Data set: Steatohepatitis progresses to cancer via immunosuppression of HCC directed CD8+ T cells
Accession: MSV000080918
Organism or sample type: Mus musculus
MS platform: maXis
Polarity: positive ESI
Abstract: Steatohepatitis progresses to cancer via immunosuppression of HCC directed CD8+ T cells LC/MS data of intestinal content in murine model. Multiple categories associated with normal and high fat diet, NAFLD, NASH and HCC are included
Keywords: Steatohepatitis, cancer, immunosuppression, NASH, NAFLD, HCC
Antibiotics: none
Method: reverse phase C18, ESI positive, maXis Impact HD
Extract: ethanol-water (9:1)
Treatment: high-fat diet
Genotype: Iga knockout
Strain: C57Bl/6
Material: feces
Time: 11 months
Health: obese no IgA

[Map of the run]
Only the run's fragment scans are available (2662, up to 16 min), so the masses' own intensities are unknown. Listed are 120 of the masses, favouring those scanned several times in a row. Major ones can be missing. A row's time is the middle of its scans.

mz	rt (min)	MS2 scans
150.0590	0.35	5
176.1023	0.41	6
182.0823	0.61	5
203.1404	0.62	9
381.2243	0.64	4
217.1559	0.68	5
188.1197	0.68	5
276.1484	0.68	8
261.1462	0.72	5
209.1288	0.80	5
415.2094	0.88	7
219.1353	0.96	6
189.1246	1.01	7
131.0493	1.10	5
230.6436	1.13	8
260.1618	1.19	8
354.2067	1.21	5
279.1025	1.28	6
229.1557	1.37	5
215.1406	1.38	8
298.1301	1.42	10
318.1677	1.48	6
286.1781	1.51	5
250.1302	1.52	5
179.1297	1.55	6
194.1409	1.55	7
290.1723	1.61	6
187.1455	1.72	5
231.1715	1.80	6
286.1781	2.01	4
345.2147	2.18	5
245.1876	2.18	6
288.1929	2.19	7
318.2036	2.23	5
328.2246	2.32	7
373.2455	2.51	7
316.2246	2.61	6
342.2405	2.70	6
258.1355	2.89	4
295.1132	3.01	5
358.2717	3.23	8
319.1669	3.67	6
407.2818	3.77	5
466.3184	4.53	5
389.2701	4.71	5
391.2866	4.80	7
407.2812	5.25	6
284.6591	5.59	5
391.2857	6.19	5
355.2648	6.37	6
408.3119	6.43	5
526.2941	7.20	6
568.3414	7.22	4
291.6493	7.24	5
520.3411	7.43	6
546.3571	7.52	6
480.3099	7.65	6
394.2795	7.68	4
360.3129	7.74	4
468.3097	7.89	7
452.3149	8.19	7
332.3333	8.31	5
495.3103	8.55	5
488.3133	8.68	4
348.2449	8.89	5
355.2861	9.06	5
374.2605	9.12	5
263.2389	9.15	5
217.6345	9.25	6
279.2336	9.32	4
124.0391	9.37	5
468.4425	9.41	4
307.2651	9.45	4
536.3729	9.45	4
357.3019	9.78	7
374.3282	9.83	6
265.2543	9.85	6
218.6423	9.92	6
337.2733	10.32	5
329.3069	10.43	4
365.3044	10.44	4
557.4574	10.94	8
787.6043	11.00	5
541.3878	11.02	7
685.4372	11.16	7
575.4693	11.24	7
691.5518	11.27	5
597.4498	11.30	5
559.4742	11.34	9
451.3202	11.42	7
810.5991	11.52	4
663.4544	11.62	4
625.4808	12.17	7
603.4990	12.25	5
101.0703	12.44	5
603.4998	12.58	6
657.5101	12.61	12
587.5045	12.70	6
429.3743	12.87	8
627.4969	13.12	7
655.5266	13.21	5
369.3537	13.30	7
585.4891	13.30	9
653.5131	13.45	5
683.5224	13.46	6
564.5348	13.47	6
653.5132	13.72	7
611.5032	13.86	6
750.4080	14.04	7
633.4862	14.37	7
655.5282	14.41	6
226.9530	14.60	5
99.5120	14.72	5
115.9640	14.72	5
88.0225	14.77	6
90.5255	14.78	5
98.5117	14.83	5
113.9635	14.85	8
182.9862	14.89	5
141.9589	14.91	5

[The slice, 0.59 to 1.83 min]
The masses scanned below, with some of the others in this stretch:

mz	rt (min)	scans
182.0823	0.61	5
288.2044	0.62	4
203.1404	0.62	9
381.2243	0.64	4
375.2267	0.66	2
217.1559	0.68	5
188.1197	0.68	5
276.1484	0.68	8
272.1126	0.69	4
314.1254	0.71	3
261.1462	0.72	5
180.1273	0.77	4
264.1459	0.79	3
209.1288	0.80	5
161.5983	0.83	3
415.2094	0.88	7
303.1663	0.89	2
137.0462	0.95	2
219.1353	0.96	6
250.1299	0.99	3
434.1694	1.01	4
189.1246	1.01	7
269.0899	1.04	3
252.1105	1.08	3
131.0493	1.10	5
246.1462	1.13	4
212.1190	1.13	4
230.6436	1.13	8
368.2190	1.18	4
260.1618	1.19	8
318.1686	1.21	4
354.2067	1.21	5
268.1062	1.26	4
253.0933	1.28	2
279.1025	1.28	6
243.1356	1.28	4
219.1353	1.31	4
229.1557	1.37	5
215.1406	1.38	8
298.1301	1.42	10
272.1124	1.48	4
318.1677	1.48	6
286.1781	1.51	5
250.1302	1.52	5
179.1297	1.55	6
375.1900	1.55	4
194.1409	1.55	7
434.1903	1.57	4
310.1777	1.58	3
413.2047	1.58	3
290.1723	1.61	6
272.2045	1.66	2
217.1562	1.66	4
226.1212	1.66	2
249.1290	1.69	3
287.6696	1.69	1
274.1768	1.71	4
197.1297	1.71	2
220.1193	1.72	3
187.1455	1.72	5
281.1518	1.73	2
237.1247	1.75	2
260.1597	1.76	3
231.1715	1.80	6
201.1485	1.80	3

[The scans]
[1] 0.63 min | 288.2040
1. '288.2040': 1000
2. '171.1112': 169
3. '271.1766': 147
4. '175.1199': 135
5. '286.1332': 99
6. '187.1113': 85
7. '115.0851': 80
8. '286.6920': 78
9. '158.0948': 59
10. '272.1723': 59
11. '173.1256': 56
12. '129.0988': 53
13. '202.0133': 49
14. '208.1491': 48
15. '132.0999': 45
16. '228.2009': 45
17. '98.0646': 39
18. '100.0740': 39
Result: Precursor loses NH3 to 271.1766. Tentative composition C12H26N5O3+. This scan alone may not settle the call.

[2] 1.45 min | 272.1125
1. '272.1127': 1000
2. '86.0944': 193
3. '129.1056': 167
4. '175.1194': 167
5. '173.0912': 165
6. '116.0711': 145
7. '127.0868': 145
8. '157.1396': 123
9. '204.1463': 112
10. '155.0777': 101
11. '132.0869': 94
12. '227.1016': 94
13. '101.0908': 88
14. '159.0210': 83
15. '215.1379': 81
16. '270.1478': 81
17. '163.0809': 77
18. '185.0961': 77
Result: Tentative composition C10H19NNaO6+. Another ion of the same compound would help confirm this.

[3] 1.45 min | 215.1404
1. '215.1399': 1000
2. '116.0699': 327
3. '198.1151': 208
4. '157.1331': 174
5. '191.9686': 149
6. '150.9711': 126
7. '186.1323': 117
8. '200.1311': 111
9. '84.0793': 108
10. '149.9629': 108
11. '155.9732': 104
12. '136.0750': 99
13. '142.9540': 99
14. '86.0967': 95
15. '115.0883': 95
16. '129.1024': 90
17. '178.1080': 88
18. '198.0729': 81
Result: Precursor loses C5H7NO3 to 86.0967. Tentative composition C10H19N2O3+.

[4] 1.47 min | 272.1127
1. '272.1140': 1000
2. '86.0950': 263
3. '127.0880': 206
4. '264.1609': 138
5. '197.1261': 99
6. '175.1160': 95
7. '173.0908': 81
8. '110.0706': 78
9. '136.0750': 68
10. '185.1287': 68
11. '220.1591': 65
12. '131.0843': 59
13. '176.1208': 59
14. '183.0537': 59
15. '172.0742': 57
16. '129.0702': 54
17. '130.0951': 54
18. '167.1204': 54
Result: Small ions: 110.0706 C5H8N3+.

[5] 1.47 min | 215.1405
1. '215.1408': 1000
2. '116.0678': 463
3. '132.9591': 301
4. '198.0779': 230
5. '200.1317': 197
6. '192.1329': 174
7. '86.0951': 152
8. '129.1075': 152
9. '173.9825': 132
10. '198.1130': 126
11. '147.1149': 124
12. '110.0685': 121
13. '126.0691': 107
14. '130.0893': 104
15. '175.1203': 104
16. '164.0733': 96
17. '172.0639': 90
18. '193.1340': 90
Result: Precursor loses NH3 to 198.1130. Tentative composition C10H19N2O3+. This scan alone may not settle the call. Much of the strong signal is not assigned to this ion.

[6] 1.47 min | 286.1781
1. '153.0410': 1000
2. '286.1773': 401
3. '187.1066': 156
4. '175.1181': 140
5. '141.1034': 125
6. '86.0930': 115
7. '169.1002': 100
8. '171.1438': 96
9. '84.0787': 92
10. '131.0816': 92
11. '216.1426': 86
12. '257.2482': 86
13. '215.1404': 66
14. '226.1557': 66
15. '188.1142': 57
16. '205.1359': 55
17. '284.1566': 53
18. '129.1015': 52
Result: Tentative composition C13H24N3O4+. This scan alone may not settle the call.

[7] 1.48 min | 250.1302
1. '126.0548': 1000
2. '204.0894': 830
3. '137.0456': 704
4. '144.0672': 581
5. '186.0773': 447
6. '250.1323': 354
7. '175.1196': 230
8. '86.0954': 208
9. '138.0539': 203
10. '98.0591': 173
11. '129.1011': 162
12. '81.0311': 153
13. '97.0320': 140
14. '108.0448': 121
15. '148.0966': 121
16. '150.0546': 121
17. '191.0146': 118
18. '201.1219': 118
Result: Composition C10H20NO6+; not identified further. This scan alone may not settle the call.

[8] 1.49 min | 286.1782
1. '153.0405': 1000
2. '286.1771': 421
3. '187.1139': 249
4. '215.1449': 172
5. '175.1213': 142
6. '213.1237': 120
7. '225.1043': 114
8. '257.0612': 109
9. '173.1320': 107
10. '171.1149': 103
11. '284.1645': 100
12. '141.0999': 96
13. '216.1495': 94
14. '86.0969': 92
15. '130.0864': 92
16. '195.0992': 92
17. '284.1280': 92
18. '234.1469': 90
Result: Tentative composition C13H24N3O4+. This scan alone may not settle the call. Much of the strong signal is not assigned to this ion.

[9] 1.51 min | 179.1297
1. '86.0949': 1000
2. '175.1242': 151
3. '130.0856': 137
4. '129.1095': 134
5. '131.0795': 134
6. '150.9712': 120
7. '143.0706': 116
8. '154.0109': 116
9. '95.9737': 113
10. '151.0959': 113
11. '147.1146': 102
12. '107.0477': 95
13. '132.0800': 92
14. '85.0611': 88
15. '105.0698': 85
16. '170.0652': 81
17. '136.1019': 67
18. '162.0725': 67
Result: Small ions: 105.0698 C8H9+.

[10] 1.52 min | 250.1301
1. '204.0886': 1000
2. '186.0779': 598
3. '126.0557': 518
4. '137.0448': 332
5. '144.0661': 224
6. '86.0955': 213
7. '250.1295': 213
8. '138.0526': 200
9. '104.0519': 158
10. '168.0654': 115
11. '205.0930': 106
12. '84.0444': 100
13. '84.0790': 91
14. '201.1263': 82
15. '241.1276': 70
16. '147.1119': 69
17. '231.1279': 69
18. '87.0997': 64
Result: Precursor loses C2H6O to 204.0886. Composition C10H20NO6+; not identified further. This scan alone may not settle the call.

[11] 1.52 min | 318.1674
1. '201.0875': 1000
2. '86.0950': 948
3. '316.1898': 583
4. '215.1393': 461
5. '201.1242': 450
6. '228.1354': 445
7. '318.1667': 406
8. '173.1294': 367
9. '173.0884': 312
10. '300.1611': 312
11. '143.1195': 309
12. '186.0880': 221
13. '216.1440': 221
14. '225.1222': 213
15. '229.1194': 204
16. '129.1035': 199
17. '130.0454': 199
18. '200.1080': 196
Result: Assigned product ions: 228.1354 C10H18N3O3+, 215.1393 C10H19N2O3+, 201.1242 C9H17N2O3+, 201.0875 C8H13N2O4+, 186.0880 C7H12N3O3+, 173.1294 C8H17N2O2+. Tentative composition C13H24N3O6+.

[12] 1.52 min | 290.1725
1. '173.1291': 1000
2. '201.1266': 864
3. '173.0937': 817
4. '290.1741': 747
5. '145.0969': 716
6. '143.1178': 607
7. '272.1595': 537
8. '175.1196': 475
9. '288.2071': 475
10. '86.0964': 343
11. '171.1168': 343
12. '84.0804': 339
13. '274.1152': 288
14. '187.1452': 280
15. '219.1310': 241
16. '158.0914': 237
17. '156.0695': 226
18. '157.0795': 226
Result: Small ions: 145.0969 C6H13N2O2+, 86.0964 C5H12N+, 84.0804 C5H10N+.

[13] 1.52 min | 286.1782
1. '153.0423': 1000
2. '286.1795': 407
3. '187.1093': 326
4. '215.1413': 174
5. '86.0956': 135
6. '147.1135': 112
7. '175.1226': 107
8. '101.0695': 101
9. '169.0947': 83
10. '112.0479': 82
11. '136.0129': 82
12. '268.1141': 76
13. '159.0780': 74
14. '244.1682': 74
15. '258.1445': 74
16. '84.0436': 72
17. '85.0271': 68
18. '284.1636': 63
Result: Tentative composition C13H24N3O4+. This scan alone may not settle the call.
Possible structures for C13H23N3O4 [M+H]+ (probability): Ala-Pro-Val, CC(N)C(=O)N1CCCC1C(=O)NC(C(=O)O)C(C)C: 0.35 | something else: 0.65

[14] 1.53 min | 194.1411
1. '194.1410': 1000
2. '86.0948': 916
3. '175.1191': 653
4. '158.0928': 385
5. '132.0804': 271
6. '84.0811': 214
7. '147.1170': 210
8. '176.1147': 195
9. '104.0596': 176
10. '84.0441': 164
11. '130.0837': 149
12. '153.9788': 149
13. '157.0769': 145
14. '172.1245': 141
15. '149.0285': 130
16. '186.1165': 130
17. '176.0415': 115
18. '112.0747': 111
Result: Small ions: 147.1170 C11H15+.

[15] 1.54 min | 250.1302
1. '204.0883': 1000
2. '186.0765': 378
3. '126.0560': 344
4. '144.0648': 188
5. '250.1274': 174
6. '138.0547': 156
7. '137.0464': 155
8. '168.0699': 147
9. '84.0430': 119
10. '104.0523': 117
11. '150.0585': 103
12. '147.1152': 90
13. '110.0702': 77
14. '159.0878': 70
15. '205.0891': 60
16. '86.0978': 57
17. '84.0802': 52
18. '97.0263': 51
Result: Precursor loses C2H6O to 204.0883. Composition C10H20NO6+; not identified further. This scan alone may not settle the call.

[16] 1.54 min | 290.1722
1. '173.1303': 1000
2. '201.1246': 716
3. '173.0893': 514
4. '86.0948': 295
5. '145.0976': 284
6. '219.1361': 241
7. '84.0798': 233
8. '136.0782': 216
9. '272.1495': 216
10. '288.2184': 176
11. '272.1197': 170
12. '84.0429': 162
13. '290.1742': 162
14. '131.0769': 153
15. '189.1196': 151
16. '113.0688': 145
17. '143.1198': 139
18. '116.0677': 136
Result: Composition C12H24N3O5+; not identified further. This scan alone may not settle the call. Much of the strong signal is not assigned to this ion.

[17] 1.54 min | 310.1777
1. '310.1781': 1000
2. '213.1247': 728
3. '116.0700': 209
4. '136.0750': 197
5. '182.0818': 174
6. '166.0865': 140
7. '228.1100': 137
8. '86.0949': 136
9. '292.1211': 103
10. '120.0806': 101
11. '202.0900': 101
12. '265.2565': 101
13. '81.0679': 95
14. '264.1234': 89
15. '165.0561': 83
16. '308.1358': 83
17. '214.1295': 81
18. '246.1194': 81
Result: Tentatively Pro-Pro-Pro, O=C(O)C1CCCN1C(=O)C1CCCN1C(=O)C1CCCN1 or a related isomer (C15H23N3O4, [M+H]+). This scan alone may not settle the call.

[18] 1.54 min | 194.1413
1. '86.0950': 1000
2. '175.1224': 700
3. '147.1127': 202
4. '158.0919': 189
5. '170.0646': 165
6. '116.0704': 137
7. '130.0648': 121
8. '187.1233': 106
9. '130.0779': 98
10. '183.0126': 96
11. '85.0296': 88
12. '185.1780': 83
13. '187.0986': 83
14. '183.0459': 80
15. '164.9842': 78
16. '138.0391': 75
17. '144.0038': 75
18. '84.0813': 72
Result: Unknown.

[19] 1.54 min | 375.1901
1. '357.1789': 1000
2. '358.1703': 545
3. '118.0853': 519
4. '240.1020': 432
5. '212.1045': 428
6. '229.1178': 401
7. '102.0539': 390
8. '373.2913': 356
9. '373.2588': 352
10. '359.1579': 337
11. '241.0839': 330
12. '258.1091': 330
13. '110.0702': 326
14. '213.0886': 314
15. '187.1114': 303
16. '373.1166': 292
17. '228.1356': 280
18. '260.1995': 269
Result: Precursor loses H2O to 357.1789.

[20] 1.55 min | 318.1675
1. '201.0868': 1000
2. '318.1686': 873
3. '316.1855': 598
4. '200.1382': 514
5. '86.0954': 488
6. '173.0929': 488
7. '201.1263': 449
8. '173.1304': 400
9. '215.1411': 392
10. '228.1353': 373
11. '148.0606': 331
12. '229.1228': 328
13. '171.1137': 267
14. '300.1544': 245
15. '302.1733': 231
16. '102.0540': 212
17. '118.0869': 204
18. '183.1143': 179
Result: Tentative composition C13H24N3O6+.

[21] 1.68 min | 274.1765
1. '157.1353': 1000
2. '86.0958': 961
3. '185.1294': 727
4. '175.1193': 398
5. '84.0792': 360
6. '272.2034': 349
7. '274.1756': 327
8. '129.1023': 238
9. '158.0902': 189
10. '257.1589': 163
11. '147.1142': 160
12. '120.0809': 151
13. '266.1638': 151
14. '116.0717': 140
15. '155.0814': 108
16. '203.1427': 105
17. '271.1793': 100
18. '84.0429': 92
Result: Fragments: 185.1294 C9H17N2O2+, 155.0814 C7H11N2O2+, 129.1023 C6H13N2O+, 120.0809 C8H10N+, 116.0717 C5H10NO2+, 86.0958 C5H12N+. Likely formula C12H23N3O4 ([M+H]+, ion C12H24N3O4+).

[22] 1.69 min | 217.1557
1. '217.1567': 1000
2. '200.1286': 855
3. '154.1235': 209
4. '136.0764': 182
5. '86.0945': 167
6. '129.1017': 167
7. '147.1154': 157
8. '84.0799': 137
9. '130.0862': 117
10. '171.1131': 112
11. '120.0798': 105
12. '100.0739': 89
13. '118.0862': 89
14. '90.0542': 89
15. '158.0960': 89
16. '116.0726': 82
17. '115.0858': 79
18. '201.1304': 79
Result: Precursor loses NH3 to 200.1286, C2H6O to 171.1131. Small ions: 154.1235 C9H16NO+, 118.0862 C5H12NO2+, 90.0542 C3H8NO2+, 84.0799 C5H10N+. Ranked ion formulas (unconfirmed): C10H21N2O3+, score 0.91. The first would be C10H20N2O3 as [M+H]+. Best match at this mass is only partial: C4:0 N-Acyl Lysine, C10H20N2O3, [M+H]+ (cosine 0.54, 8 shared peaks).

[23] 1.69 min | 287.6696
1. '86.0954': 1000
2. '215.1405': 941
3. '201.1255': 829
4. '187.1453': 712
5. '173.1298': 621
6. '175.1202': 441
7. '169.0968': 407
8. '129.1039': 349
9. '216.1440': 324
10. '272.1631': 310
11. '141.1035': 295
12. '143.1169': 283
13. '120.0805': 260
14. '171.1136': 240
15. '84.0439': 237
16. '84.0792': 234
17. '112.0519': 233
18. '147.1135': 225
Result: Small ions: 84.0439 C4H6NO+.

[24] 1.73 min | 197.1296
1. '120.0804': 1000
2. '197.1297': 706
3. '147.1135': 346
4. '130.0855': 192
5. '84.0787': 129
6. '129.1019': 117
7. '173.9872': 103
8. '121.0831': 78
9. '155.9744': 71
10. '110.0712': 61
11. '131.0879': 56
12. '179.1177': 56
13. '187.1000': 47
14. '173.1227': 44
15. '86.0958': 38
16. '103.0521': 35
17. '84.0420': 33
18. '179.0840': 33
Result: Likely formula C10H16N2O2 ([M+H]+, ion C10H17N2O2+). This scan alone may not settle the call.

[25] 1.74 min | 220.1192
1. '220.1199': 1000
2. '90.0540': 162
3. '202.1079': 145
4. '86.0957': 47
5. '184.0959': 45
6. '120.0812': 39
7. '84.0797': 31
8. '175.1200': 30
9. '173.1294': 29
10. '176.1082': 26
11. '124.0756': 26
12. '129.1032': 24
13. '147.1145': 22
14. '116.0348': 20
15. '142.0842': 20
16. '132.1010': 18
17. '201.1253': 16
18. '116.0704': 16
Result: Precursor loses H2O to 202.1079. Peaks explained: 202.1079 C9H16NO4+, 184.0959 C9H14NO3+, 86.0957 C5H12N+. Composition C9H18NO5+; not identified further.

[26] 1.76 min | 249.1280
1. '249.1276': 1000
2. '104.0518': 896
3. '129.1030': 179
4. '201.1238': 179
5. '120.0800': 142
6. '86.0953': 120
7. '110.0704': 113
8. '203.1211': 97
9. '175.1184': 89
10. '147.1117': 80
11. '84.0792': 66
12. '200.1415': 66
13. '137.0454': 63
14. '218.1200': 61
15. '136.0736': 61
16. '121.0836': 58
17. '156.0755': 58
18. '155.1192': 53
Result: Precursor loses CH2O2 to 203.1211, CH4S to 201.1238. Composition C10H21N2O3S+; not identified further. This scan alone may not settle the call.

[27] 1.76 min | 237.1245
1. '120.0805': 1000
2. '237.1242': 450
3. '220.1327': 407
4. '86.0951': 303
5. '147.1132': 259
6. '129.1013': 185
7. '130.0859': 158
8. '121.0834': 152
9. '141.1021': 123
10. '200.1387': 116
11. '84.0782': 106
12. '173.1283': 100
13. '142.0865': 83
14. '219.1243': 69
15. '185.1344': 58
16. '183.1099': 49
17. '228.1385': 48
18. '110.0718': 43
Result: Composition C12H17N2O3+; not identified further. This scan alone may not settle the call.

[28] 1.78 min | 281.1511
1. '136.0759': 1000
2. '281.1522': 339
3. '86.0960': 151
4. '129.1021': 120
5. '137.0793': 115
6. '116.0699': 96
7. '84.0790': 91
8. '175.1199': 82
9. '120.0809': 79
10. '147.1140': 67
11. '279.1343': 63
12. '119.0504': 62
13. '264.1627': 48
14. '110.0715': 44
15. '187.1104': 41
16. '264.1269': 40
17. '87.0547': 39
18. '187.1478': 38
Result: [M+H]+ of C14H20N2O4; probably Tyrosyl-Valine, CC(C)C(NC(=O)C(N)Cc1ccc(O)cc1)C(=O)O or a near isomer. Likely class: Carboxylic acids and derivatives.

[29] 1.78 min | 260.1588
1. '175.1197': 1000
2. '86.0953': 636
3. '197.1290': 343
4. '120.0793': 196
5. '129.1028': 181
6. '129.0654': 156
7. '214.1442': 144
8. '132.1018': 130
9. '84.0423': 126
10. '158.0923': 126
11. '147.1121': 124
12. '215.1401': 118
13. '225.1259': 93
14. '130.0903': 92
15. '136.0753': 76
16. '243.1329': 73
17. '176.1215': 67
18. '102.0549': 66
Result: Small ions: 158.0923 C6H12N3O2+, 147.1121 C6H15N2O2+, 129.0654 C5H9N2O2+, 102.0549 C4H8NO2+.

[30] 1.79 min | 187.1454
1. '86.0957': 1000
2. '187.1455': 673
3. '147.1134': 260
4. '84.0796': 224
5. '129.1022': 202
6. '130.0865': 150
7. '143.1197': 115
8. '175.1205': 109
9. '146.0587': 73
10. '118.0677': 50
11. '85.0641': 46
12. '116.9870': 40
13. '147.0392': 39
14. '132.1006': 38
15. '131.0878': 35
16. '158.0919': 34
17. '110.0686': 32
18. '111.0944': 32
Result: Likely formula C9H18N2O2 ([M+H]+, ion C9H19N2O2+). This scan alone may not settle the call.

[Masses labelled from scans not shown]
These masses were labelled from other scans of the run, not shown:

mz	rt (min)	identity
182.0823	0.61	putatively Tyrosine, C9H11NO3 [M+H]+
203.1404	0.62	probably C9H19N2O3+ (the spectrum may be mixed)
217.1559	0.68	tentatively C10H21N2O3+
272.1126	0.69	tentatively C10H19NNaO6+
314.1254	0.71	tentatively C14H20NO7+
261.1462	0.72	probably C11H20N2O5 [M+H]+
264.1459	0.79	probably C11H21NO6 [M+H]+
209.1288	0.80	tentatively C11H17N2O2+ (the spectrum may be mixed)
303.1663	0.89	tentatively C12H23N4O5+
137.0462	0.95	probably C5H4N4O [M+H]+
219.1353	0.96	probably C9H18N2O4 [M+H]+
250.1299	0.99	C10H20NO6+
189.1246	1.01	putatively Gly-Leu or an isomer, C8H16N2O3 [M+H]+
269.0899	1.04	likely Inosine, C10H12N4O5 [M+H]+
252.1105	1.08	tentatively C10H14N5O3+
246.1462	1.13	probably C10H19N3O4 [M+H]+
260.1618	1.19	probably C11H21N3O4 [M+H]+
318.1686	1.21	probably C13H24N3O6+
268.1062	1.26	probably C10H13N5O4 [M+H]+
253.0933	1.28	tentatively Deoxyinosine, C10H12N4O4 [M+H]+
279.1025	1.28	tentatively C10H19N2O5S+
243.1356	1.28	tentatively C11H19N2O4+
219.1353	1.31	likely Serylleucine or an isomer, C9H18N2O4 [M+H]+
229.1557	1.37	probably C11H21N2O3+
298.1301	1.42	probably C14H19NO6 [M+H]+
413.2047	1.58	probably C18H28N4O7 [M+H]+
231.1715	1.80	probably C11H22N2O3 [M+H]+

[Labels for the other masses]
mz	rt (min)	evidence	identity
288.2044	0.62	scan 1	tentatively C12H26N5O3+
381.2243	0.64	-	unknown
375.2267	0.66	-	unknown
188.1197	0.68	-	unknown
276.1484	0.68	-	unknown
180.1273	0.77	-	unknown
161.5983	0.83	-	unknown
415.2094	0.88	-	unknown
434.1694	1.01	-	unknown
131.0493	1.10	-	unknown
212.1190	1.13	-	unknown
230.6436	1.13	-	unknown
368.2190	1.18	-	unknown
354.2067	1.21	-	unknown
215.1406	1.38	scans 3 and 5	tentatively C10H19N2O3+
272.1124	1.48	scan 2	tentatively C10H19NNaO6+
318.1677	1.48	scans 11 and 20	tentatively C13H24N3O6+
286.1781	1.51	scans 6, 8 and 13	tentatively C13H24N3O4+
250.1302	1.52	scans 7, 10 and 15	probably C10H20NO6+
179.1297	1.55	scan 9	unknown
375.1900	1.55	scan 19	unknown
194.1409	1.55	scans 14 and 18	unknown
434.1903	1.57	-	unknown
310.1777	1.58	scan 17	tentatively Pro-Pro-Pro or an isomer, C15H23N3O4 [M+H]+
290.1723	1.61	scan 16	probably C12H24N3O5+ (the spectrum may be mixed)
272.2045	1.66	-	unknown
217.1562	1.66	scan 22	unknown
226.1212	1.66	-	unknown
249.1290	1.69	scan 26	probably C10H21N2O3S+
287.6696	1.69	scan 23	unknown
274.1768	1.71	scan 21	probably C12H23N3O4 [M+H]+
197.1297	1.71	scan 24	probably C10H16N2O2 [M+H]+
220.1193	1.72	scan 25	C9H18NO5+
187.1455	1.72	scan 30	probably C9H18N2O2 [M+H]+
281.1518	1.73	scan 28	likely Tyrosyl-Valine or an isomer, C14H20N2O4 [M+H]+
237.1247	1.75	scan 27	probably C12H17N2O3+
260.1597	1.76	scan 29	unknown
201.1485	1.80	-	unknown